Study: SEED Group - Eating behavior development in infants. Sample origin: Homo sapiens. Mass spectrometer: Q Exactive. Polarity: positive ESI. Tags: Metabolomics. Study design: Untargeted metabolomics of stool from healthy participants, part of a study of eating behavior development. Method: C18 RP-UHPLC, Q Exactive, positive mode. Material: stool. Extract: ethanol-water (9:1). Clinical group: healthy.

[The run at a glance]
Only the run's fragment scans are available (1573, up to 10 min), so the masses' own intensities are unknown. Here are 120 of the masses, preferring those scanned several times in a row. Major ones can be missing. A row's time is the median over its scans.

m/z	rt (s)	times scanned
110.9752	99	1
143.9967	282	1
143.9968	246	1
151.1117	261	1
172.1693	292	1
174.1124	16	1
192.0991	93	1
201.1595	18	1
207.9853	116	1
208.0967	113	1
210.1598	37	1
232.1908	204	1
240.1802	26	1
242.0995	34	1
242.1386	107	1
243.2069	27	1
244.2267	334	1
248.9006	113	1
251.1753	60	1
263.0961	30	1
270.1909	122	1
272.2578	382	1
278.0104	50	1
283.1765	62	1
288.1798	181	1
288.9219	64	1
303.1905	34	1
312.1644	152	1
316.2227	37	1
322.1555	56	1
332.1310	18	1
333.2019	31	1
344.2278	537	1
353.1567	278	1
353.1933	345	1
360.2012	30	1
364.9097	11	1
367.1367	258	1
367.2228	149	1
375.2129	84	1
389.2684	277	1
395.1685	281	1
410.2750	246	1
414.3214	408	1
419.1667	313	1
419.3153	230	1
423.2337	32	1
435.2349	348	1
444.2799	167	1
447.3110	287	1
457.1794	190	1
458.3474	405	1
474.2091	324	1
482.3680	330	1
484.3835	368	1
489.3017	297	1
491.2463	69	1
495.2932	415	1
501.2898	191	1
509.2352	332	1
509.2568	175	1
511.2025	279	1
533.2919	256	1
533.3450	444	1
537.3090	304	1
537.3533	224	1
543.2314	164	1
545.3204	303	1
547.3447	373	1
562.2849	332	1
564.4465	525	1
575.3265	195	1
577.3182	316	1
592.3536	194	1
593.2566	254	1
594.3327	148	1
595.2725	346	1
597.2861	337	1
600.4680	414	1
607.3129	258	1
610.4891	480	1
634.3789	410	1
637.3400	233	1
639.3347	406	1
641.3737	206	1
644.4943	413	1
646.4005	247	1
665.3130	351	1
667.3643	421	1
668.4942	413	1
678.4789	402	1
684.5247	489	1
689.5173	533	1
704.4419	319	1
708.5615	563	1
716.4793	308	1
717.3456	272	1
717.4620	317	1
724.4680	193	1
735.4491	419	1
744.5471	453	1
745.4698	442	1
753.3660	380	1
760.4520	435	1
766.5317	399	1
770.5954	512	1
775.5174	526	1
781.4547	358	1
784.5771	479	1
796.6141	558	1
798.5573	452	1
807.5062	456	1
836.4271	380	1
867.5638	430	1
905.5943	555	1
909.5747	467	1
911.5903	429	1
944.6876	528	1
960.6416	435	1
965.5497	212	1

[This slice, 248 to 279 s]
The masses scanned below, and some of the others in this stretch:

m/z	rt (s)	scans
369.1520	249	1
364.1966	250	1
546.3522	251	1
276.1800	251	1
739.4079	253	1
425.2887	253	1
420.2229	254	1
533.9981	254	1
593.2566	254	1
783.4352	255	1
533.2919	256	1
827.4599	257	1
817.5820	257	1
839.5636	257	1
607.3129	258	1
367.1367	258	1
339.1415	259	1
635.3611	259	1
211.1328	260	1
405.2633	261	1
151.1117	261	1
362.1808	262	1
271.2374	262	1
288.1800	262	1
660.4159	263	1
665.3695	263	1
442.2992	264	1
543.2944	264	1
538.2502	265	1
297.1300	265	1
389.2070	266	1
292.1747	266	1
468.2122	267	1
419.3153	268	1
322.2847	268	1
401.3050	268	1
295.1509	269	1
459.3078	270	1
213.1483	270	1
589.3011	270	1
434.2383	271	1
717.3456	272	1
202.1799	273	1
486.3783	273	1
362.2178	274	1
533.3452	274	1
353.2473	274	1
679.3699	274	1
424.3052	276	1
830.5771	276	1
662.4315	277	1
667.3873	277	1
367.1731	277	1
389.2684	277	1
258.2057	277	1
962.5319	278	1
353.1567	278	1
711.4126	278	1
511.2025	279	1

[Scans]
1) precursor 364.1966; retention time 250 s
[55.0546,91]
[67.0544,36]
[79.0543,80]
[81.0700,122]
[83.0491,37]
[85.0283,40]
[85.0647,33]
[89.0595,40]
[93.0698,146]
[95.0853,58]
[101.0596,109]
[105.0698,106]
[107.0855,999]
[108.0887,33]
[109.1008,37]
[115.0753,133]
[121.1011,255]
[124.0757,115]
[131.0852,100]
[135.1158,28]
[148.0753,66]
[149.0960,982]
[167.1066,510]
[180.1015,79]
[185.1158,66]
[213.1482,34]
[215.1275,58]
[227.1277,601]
Ion C16H30NO8+, likely [M+NH4]+ of C16H26O8; structure open. Likely class: Carboxylic acids and derivatives.
Peaks:
227.1277: C12H19O4+
215.1275: C11H19O4+
180.1015: C10H14NO2+
167.1066: C10H15O2+
149.0960: C10H13O+
131.0852: C10H11+
121.1011: C9H13+
115.0753: C6H11O2+
107.0855: C8H11+
105.0698: C8H9+
101.0596: C5H9O2+
95.0853: C7H11+
93.0698: C7H9+
89.0595: C4H9O2+
81.0700: C6H9+
79.0543: C6H7+
55.0546: C4H7+

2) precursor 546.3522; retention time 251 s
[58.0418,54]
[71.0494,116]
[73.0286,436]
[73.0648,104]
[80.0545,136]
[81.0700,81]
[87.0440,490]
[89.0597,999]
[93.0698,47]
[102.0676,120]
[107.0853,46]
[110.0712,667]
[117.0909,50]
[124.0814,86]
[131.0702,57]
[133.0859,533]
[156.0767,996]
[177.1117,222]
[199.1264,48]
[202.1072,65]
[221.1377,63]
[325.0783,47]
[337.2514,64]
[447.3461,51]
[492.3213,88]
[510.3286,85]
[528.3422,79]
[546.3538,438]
[M+H]+ of C30H47N3O6; probably His-CA, CC(CCC(=O)NC(Cc1cnc[nH]1)C(=O)O)C1CCC2C3C(O)CC4CC(O)CCC4(C)C3CC(O)C12C or a near isomer. Likely class: Steroids and steroid derivatives.
Peaks:
546.3538: C30H48N3O6+ precursor
528.3422: C30H46N3O5+ loss of H2O
492.3213: C30H42N3O3+ loss of 3 H2O
447.3461: C28H47O4+ loss of C2HN3O2
202.1072: C9H16NO4+
156.0767: C6H10N3O2+
131.0702: C6H11O3+
117.0909: C6H13O2+
110.0712: C5H8N3+
107.0853: C8H11+
93.0698: C7H9+
87.0440: C4H7O2+
81.0700: C6H9+
73.0648: C4H9O+
73.0286: C3H5O2+
71.0494: C4H7O+

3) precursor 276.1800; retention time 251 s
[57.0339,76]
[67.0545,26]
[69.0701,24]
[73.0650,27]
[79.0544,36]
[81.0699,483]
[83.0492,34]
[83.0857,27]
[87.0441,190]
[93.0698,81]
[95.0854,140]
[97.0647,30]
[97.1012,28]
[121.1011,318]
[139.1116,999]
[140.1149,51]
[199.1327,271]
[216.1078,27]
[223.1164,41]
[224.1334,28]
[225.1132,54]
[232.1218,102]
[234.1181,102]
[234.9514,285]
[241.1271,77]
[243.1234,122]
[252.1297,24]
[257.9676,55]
Ion C13H26NO5+, likely [M+NH4]+ of C13H22O5; structure open.
Peaks:
199.1327: C11H19O3+ loss of C2H7NO2
139.1116: C9H15O+
121.1011: C9H13+
95.0854: C7H11+
93.0698: C7H9+
87.0441: C4H7O2+
81.0699: C6H9+
57.0339: C3H5O+

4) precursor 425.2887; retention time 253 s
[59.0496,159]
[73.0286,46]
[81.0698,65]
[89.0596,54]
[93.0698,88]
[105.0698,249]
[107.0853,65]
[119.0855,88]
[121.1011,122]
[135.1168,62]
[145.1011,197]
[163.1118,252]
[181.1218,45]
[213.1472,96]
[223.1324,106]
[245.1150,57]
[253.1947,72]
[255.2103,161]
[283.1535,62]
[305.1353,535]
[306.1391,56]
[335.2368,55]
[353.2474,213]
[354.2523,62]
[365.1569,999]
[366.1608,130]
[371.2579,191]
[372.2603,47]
Precursor loses 3 H2O to 371.2579. By mass alone: 163.1118 C11H15O+, 145.1011 C11H13+, 135.1168 C10H15+, 121.1011 C9H13+, 119.0855 C9H11+, 107.0853 C8H11+, 105.0698 C8H9+, 93.0698 C7H9+, 89.0596 C4H9O2+, 81.0698 C6H9+, 59.0496 C3H7O+. No confident formula. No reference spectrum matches.

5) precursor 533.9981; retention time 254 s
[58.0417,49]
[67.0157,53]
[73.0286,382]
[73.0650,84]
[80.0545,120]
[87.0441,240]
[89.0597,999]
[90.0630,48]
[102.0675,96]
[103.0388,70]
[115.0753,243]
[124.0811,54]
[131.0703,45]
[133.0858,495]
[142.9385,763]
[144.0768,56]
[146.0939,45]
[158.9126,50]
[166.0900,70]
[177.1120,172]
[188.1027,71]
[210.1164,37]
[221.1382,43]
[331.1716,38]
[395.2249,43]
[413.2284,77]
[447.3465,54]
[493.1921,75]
By mass alone: 144.0768 C5H10N3O2+, 115.0753 C6H11O2+, 103.0388 C4H7O3+, 89.0597 C4H9O2+, 87.0441 C4H7O2+, 73.0650 C4H9O+, 73.0286 C3H5O2+. Often a marker: 89.0597 (polyethylene glycol unit); isomers are possible. No confident formula. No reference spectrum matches.

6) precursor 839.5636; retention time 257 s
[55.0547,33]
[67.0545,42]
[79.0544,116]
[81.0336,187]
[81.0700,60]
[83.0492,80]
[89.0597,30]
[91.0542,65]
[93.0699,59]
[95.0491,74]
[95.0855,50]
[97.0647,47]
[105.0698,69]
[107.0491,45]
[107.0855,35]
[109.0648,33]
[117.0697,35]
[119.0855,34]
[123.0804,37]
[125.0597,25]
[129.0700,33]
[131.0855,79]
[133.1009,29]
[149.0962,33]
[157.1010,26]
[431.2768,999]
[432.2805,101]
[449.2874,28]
Ion formula C48H80NaO10+; adduct and structure open.
Peaks:
431.2768: C24H40NaO5+
131.0855: C10H11+
107.0491: C7H7O+
105.0698: C8H9+
97.0647: C6H9O+
95.0855: C7H11+
95.0491: C6H7O+
93.0699: C7H9+
91.0542: C7H7+
83.0492: C5H7O+
81.0700: C6H9+
81.0336: C5H5O+
79.0544: C6H7+
67.0545: C5H7+

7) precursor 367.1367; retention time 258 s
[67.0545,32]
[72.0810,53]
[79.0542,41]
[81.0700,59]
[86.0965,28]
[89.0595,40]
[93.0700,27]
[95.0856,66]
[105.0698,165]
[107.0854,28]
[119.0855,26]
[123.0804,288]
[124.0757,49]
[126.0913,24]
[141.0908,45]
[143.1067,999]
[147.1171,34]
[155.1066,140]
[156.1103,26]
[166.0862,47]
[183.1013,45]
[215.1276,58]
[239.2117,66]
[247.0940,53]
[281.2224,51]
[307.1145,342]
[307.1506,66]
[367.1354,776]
Ion C16H24NaO8+, likely [M+Na]+ of C16H24O8; structure open. Likely class: Carboxylic acids and derivatives.
Peaks:
367.1354: C16H24NaO8+ precursor
307.1145: C14H20NaO6+ loss of C2H4O2
247.0940: C12H16NaO4+
215.1276: C11H19O4+
183.1013: C10H15O3+
155.1066: C9H15O2+
143.1067: C8H15O2+
141.0908: C8H13O2+
123.0804: C8H11O+
105.0698: C8H9+
95.0856: C7H11+
81.0700: C6H9+
79.0542: C6H7+
Chance of each structure for C16H24O8 [M+Na]+:
CC(=O)OC1C(C)C(C)C(OC(C)=O)C(OC(C)=O)C1OC(C)=O (25%)
[(2R,3S)-2,3,5-triacetyloxyoct-7-enyl] acetate, C=CCC(CC(OC(C)=O)C(COC(C)=O)OC(C)=O)OC(C)=O (6%)
(2,3,4-triacetyloxy-5-methylcyclohexyl)methyl acetate, CC(=O)OCC1CC(C)C(OC(C)=O)C(OC(C)=O)C1OC(C)=O (5%)
[(1R,2S,5R,6S)-2,5,6-triacetyloxycyclooctyl] acetate, CC(=O)OC1CCC(OC(C)=O)C(OC(C)=O)CCC1OC(C)=O (4%)
something else (60%)

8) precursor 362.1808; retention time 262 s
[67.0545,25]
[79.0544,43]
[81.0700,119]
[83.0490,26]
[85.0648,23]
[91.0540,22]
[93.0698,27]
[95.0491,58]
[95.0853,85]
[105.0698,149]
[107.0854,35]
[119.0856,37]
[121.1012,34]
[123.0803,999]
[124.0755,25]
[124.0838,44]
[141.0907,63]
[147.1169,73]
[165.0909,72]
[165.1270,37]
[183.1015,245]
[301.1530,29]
Elutes with scan 7, and together they fit one molecule, C16H24O8, as [M+Na]+ there and [M+NH4]+ here. So this ion is probably C16H28NO8+.
Peaks:
183.1015: C10H15O3+
165.0909: C10H13O2+
147.1169: C11H15+
141.0907: C8H13O2+
123.0803: C8H11O+
105.0698: C8H9+
95.0853: C7H11+
95.0491: C6H7O+
81.0700: C6H9+
79.0544: C6H7+

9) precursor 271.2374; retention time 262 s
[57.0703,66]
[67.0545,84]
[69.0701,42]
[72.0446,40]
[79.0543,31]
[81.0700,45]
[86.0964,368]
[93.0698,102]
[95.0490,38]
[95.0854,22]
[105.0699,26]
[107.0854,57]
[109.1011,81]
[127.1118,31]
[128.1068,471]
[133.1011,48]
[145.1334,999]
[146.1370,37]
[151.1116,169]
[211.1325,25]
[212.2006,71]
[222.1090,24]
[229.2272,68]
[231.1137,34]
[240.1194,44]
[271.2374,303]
Ion C15H31N2O2+, likely [M+H]+ of C15H30N2O2; structure open.
Peaks:
271.2374: C15H31N2O2+ precursor
229.2272: C13H29N2O+ loss of C2H2O
212.2006: C13H26NO+ loss of C2H5NO
145.1334: C7H17N2O+
128.1068: C7H14NO+
109.1011: C8H13+
107.0854: C8H11+
93.0698: C7H9+
86.0964: C5H12N+
81.0700: C6H9+
72.0446: C3H6NO+
69.0701: C5H9+
67.0545: C5H7+
57.0703: C4H9+
Chance of each structure for C15H30N2O2 [M+H]+:
CCCCCCCC(=O)NCCCCCNC(C)=O (in silico) (22%)
something else (78%)

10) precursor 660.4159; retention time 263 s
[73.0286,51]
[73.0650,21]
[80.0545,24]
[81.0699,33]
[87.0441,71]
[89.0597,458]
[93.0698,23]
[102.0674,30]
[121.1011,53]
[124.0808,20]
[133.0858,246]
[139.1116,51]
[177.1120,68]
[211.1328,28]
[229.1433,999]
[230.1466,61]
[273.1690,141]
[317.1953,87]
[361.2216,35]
Ion C30H62NO14+, likely [M+NH4]+ of C30H58O14; structure open.
Peaks:
317.1953: C16H29O6+
273.1690: C14H25O5+
229.1433: C12H21O4+
177.1120: C8H17O4+
139.1116: C9H15O+
121.1011: C9H13+
89.0597: C4H9O2+
87.0441: C4H7O2+
73.0286: C3H5O2+
Chance of each structure for C30H58O14 [M+NH4]+:
O=C(CCCCCCCCC(=O)OCCOCCOCCOCCOCCO)OCCOCCOCCOCCOCCO (in silico) (11%)
O=C(O)CCCCCCCCC(=O)OCCOCCOCCOCCOCCOCCOCCOCCOCCOCCO (in silico) (5%)
something else (84%)

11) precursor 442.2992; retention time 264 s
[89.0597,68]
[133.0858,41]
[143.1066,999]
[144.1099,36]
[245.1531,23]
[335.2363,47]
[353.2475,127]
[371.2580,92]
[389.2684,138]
[M+NH4]+ of C20H40O9; best candidate, uncertain: CCCCCC(=O)OCCOCCOCCOCCOCCOCCOCCO.
Peaks:
143.1066: C8H15O2+
89.0597: C4H9O2+
Chance of each structure for C20H40O9 [M+NH4]+:
CCCCCC(=O)OCCOCCOCCOCCOCCOCCOCCO (60%)
something else (40%)

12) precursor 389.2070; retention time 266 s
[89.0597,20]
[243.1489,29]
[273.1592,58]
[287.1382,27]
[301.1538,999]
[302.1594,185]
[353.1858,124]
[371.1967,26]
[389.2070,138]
Ion formula probably C21H29N2O5+.
Peaks:
389.2070: C21H29N2O5+ precursor
353.1858: C21H25N2O3+ loss of 2 H2O
301.1538: C17H21N2O3+ loss of C4H8O2
273.1592: C16H21N2O2+

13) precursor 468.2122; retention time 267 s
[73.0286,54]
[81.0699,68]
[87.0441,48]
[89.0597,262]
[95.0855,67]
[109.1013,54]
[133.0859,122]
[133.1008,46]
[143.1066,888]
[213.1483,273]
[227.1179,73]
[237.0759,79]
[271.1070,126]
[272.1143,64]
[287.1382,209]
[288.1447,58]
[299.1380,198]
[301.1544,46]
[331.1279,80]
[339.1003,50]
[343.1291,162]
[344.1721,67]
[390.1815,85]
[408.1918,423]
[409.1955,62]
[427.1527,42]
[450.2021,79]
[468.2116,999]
Ion C25H30N3O6+, likely [M+H]+ of C25H29N3O6; structure open. Likely class: Tetrapyrroles and derivatives.
Peaks:
468.2116: C25H30N3O6+ precursor
450.2021: C25H28N3O5+ loss of H2O
408.1918: C23H26N3O4+ loss of C2H4O2
390.1815: C23H24N3O3+ loss of C2H6O3
343.1291: C18H19N2O5+
339.1003: C23H15O3+
331.1279: C17H19N2O5+
301.1544: C17H21N2O3+
299.1380: C17H19N2O3+
288.1447: C13H22NO6+
287.1382: C16H19N2O3+
271.1070: C15H15N2O3+
237.0759: C12H13O5+
227.1179: C14H15N2O+
213.1483: C12H21O3+
143.1066: C8H15O2+
109.1013: C8H13+
95.0855: C7H11+
87.0441: C4H7O2+
81.0699: C6H9+
73.0286: C3H5O2+

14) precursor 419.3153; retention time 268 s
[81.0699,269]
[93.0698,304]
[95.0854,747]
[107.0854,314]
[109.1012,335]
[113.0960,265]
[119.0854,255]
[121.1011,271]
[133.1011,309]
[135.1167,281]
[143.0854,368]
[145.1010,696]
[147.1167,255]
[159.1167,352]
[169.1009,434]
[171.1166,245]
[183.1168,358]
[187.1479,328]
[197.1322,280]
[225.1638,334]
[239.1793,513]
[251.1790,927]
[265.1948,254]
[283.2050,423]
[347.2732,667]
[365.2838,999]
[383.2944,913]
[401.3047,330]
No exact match. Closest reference: 5beta-Bufol, CC(CCCC(C)(O)CO)C1CCC2C3C(O)CC4CC(O)CCC4(C)C3CC(O)C12C ([M+H-H2O]+ 435.3469), shifted by -16.0313 (-CH4). That gives C26H43O4+. The scaffold is a hypothesis.
Peaks:
383.2944: C26H39O2+ loss of 2 H2O
365.2838: C26H37O+ loss of 3 H2O
347.2732: C26H35+
225.1638: C17H21+
197.1322: C15H17+
187.1479: C14H19+
183.1168: C14H15+
171.1166: C13H15+
169.1009: C13H13+
159.1167: C12H15+
147.1167: C11H15+
145.1010: C11H13+
143.0854: C11H11+
135.1167: C10H15+
121.1011: C9H13+
119.0854: C9H11+
109.1012: C8H13+
107.0854: C8H11+
95.0854: C7H11+
93.0698: C7H9+

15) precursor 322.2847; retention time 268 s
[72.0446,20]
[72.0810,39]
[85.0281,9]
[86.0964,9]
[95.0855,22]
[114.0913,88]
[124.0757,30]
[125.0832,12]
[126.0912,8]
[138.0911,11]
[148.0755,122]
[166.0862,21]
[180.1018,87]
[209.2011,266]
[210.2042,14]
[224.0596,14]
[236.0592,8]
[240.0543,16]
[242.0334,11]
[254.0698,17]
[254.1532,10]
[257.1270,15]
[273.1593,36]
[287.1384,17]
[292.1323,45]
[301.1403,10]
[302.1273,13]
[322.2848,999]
Ion C19H36N3O+, likely [M+H]+ of C19H35N3O; structure open.
Peaks:
322.2848: C19H36N3O+ precursor
209.2011: C13H25N2+
148.0755: C9H10NO+
138.0911: C8H12NO+
124.0757: C7H10NO+
114.0913: C6H12NO+
95.0855: C7H11+
72.0810: C4H10N+
72.0446: C3H6NO+

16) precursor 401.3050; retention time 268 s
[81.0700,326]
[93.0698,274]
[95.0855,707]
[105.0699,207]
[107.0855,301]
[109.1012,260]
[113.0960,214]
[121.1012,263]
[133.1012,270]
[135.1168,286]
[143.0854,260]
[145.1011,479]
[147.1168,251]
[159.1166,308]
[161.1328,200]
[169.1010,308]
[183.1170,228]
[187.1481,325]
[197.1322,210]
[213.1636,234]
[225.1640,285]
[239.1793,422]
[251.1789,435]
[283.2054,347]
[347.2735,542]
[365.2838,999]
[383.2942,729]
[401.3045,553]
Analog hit: 5beta-Bufol | CC(CCCC(C)(O)CO)C1CCC2C3C(O)CC4CC(O)CCC4(C)C3CC(O)C12C | [M+H-2H2O]+ | delta -16.0313 | -CH4. Ion formula C26H41O3+. The scaffold is a hypothesis.
Peaks:
401.3045: C26H41O3+ precursor
383.2942: C26H39O2+ loss of H2O
365.2838: C26H37O+ loss of 2 H2O
347.2735: C26H35+ loss of 3 H2O
283.2054: C20H27O+
239.1793: C18H23+
225.1640: C17H21+
213.1636: C16H21+
197.1322: C15H17+
187.1481: C14H19+
183.1170: C14H15+
169.1010: C13H13+
161.1328: C12H17+
159.1166: C12H15+
147.1168: C11H15+
145.1011: C11H13+
143.0854: C11H11+
135.1168: C10H15+
121.1012: C9H13+
109.1012: C8H13+
107.0855: C8H11+
105.0699: C8H9+
95.0855: C7H11+
93.0698: C7H9+

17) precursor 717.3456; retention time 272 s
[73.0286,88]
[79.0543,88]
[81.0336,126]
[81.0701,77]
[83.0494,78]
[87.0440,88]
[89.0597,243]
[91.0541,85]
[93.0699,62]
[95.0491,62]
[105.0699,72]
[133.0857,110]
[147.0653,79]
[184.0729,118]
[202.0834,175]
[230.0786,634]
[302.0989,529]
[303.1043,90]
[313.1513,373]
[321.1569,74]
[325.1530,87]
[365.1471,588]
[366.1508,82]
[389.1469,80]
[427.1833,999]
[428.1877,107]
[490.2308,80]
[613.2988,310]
By mass alone: 147.0653 C6H11O4+, 105.0699 C8H9+, 95.0491 C6H7O+, 93.0699 C7H9+, 91.0541 C7H7+, 89.0597 C4H9O2+, 87.0440 C4H7O2+, 83.0494 C5H7O+, 81.0701 C6H9+, 81.0336 C5H5O+, 79.0543 C6H7+, 73.0286 C3H5O2+. Often a marker: 89.0597 (polyethylene glycol unit); isomers are possible. No confident formula. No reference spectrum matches.

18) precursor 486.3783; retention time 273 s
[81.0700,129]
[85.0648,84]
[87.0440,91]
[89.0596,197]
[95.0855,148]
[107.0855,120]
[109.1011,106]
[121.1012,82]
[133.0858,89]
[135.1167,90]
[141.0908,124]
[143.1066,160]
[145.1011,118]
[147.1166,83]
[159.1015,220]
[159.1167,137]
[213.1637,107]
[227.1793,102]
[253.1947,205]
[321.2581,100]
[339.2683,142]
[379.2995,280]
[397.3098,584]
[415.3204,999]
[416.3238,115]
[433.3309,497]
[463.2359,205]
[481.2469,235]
Ion C27H52NO6+, likely [M+NH4]+ of C27H48O6; structure open.
Peaks:
433.3309: C27H45O4+ loss of 2 H2O + NH3
415.3204: C27H43O3+
397.3098: C27H41O2+
339.2683: C24H35O+
253.1947: C19H25+
227.1793: C17H23+
213.1637: C16H21+
159.1167: C12H15+
159.1015: C8H15O3+
147.1166: C11H15+
145.1011: C11H13+
143.1066: C8H15O2+
141.0908: C8H13O2+
135.1167: C10H15+
121.1012: C9H13+
109.1011: C8H13+
107.0855: C8H11+
95.0855: C7H11+
87.0440: C4H7O2+
85.0648: C5H9O+
81.0700: C6H9+

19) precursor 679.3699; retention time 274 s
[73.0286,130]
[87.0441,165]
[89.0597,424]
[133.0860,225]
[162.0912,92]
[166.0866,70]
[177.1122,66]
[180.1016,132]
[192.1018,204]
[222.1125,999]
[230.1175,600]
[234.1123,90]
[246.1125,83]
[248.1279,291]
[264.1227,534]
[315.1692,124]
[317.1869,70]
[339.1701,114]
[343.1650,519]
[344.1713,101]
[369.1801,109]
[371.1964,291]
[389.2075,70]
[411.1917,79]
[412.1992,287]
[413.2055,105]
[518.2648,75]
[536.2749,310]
By mass alone: 166.0866 C9H12NO2+, 89.0597 C4H9O2+, 87.0441 C4H7O2+, 73.0286 C3H5O2+. Often a marker: 89.0597 (polyethylene glycol unit); isomers are possible. Tentative formulas, best first: C37H51N4O8+ 0.09. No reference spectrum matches.

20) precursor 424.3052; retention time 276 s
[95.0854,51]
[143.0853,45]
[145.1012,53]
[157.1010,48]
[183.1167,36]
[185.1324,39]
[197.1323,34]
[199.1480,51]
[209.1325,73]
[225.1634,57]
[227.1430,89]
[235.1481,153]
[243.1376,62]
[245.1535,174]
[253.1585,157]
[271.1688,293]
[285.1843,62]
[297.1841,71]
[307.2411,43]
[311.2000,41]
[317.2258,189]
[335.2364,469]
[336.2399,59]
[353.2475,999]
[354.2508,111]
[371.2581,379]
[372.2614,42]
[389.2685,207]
[M+NH4]+ of C24H38O5; best candidate, uncertain: 7-Ketodeoxycholic acid, CC(CCC(=O)O)C1CCC2C3C(=O)CC4CC(O)CCC4(C)C3CC(O)C12C.
Peaks:
389.2685: C24H37O4+ loss of H2O + NH3
371.2581: C24H35O3+ loss of 2 H2O + NH3
353.2475: C24H33O2+
335.2364: C24H31O+
311.2000: C21H27O2+
307.2411: C23H31+
227.1430: C16H19O+
225.1634: C17H21+
209.1325: C16H17+
199.1480: C15H19+
157.1010: C12H13+
145.1012: C11H13+
143.0853: C11H11+
95.0854: C7H11+
Chance of each structure for C24H38O5 [M+NH4]+:
7-Ketodeoxycholic acid, CC(CCC(=O)O)C1CCC2C3C(=O)CC4CC(O)CCC4(C)C3CC(O)C12C (67%)
something else (33%)

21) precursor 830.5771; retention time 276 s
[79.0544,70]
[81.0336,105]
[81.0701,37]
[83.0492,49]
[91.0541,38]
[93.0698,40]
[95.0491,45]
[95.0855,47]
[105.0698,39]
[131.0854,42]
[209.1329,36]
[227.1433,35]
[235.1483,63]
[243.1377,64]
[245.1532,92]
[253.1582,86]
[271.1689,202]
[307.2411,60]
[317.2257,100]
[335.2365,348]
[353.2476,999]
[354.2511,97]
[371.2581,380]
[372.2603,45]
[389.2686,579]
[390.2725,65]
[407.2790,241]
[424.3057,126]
Elutes with scan 20, and together they fit one molecule, C24H38O5, as [M+NH4]+ there and [2M+NH4]+ here. The ion is then C48H80NO10+.
Peaks:
424.3057: C24H42NO5+
407.2790: C24H39O5+
389.2686: C24H37O4+
371.2581: C24H35O3+
353.2476: C24H33O2+
335.2365: C24H31O+
317.2257: C24H29+
307.2411: C23H31+
271.1689: C18H23O2+
253.1582: C18H21O+
245.1532: C16H21O2+
243.1377: C16H19O2+
235.1483: C18H19+
131.0854: C10H11+
95.0855: C7H11+
95.0491: C6H7O+
93.0698: C7H9+
83.0492: C5H7O+
81.0336: C5H5O+
79.0544: C6H7+

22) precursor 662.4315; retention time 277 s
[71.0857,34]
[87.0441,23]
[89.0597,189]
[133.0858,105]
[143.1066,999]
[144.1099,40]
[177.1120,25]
Likely CCCCCC(=O)OCCOCCOCCOCCOCCOCCOCCOCCOCCOCCOCCOCCO (C30H60O14, [M+NH4]+).
Peaks:
143.1066: C8H15O2+
89.0597: C4H9O2+
Chance of each structure for C30H60O14 [M+NH4]+:
CCCCCC(=O)OCCOCCOCCOCCOCCOCCOCCOCCOCCOCCOCCOCCO (74%)
something else (26%)

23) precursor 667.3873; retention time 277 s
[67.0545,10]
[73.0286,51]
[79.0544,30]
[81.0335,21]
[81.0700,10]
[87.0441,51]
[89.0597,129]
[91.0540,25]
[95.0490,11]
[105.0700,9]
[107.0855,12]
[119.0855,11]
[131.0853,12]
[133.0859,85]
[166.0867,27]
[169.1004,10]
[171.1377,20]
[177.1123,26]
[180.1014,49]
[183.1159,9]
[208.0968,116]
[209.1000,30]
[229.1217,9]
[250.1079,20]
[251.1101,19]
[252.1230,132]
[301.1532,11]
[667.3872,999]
Elutes with scan 22, and the two masses fit one molecule, C30H60O14, as [M+NH4]+ there and [M+Na]+ here. The ion is then C30H60NaO14+.
Peaks:
667.3872: C30H60NaO14+ precursor
229.1217: C15H17O2+
183.1159: C14H15+
177.1123: C8H17O4+
171.1377: C10H19O2+
169.1004: C13H13+
131.0853: C10H11+
119.0855: C9H11+
107.0855: C8H11+
105.0700: C8H9+
95.0490: C6H7O+
91.0540: C7H7+
89.0597: C4H9O2+
87.0441: C4H7O2+
81.0700: C6H9+
81.0335: C5H5O+
79.0544: C6H7+
73.0286: C3H5O2+
67.0545: C5H7+

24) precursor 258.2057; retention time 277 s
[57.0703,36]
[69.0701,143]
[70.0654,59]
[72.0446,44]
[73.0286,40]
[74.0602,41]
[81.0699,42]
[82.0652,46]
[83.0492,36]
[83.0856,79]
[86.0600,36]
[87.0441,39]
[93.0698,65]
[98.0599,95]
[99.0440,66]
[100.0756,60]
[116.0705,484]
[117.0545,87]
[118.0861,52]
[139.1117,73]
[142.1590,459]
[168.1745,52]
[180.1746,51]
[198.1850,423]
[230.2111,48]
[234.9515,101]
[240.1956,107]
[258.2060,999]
Ion formula C14H28NO3+; adduct and structure open.
Peaks:
258.2060: C14H28NO3+ precursor
240.1956: C14H26NO2+ loss of H2O
230.2111: C13H28NO2+ loss of CO
198.1850: C12H24NO+ loss of C2H4O2
180.1746: C12H22N+ loss of C2H6O3
168.1745: C11H22N+ loss of C3H6O3
142.1590: C9H20N+
139.1117: C9H15O+
118.0861: C5H12NO2+
117.0545: C5H9O3+
116.0705: C5H10NO2+
100.0756: C5H10NO+
99.0440: C5H7O2+
98.0599: C5H8NO+
93.0698: C7H9+
87.0441: C4H7O2+
86.0600: C4H8NO+
83.0856: C6H11+
83.0492: C5H7O+
82.0652: C5H8N+
81.0699: C6H9+
74.0602: C3H8NO+
73.0286: C3H5O2+
72.0446: C3H6NO+
70.0654: C4H8N+
69.0701: C5H9+
57.0703: C4H9+

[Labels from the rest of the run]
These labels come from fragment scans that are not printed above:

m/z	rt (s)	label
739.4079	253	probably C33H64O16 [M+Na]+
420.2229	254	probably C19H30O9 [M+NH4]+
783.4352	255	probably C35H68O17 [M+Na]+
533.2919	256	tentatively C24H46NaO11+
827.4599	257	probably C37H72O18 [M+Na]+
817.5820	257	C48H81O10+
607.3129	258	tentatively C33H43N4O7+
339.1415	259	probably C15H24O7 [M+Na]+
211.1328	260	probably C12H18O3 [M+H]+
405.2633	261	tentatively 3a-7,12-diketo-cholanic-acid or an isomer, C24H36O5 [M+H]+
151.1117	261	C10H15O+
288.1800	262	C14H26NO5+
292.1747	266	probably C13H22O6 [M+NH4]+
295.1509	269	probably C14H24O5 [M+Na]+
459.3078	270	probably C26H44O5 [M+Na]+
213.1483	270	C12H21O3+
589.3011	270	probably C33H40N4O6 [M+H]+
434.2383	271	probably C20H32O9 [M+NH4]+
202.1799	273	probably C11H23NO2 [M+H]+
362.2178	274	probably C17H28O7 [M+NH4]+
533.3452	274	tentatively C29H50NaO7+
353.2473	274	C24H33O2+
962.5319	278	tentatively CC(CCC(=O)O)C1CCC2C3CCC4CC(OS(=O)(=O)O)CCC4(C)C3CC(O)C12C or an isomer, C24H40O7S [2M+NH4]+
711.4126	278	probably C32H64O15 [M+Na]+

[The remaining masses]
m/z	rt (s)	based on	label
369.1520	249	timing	probably [M+Na]+ of the molecule that gives 364.1966 (C16H26O8)
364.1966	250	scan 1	probably C16H26O8 [M+NH4]+
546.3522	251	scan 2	likely His-CA or an isomer, C30H47N3O6 [M+H]+
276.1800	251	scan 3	probably C13H22O5 [M+NH4]+
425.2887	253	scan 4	unassigned
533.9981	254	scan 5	unassigned
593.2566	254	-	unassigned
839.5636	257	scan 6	C48H80NaO10+
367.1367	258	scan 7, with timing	probably [M+Na]+ of the molecule that gives 362.1808 (C16H24O8)
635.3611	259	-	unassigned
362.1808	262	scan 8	probably C16H24O8 [M+NH4]+
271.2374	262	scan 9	probably C15H30N2O2 [M+H]+
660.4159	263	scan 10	probably C30H58O14 [M+NH4]+
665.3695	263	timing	probably [M+Na]+ of the molecule that gives 660.4159 (C30H58O14)
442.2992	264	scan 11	tentatively CCCCCC(=O)OCCOCCOCCOCCOCCOCCOCCO, C20H40O9 [M+NH4]+, usually a lab contaminant
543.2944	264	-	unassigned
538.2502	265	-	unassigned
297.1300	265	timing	probably [M+Na]+ of the molecule that gives 292.1747 (C13H22O6)
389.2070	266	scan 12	tentatively C21H29N2O5+
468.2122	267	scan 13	probably C25H29N3O6 [M+H]+
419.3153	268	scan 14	C26H43O4+
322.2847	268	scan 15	probably C19H35N3O [M+H]+
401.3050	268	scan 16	C26H41O3+
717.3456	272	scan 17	unassigned
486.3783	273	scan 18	probably C27H48O6 [M+NH4]+
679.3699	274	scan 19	unassigned
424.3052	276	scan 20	tentatively 7-Ketodeoxycholic acid, C24H38O5 [M+NH4]+
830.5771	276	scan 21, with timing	probably [2M+NH4]+ of the molecule that gives 424.3052 (tentatively 7-Ketodeoxycholic acid)
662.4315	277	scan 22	likely CCCCCC(=O)OCCOCCOCCOCCOCCOCCOCCOCCOCCOCCOCCOCCO, C30H60O14 [M+NH4]+, usually a lab contaminant
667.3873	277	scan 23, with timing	probably [M+Na]+ of the molecule that gives 662.4315 (C30H60O14), usually a lab contaminant
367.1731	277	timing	probably [M+Na]+ of the molecule that gives 362.2178 (C17H28O7)
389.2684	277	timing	probably [M+H-H2O]+ of the molecule that gives 424.3052 (tentatively 7-Ketodeoxycholic acid)
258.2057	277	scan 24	C14H28NO3+
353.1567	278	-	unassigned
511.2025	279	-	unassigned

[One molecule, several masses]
- At 250 s, 2 masses probably come from one molecule, C16H26O8: 364.1966 [M+NH4]+ and 369.1520 [M+Na]+.
- At 262 s, 2 masses probably come from one molecule, C16H24O8: 362.1808 [M+NH4]+ and 367.1367 [M+Na]+.
- At 263 s, 2 masses probably come from one molecule, C30H58O14: 660.4159 [M+NH4]+ and 665.3695 [M+Na]+.
- At 266 s, 2 masses probably come from one molecule, C13H22O6: 292.1747 [M+NH4]+ and 297.1300 [M+Na]+.
- At 274 s, 2 masses probably come from one molecule, C17H28O7: 362.2178 [M+NH4]+ and 367.1731 [M+Na]+.
- At 276 s, 3 masses probably come from one molecule, tentatively 7-Ketodeoxycholic acid (C24H38O5): 424.3052 [M+NH4]+, 389.2684 [M+H-H2O]+ and 830.5771 [2M+NH4]+.
- At 277 s, 2 masses probably come from one molecule, likely CCCCCC(=O)OCCOCCOCCOCCOCCOCCOCCOCCOCCOCCOCCOCCO (C30H60O14), usually a lab contaminant: 662.4315 [M+NH4]+ and 667.3873 [M+Na]+.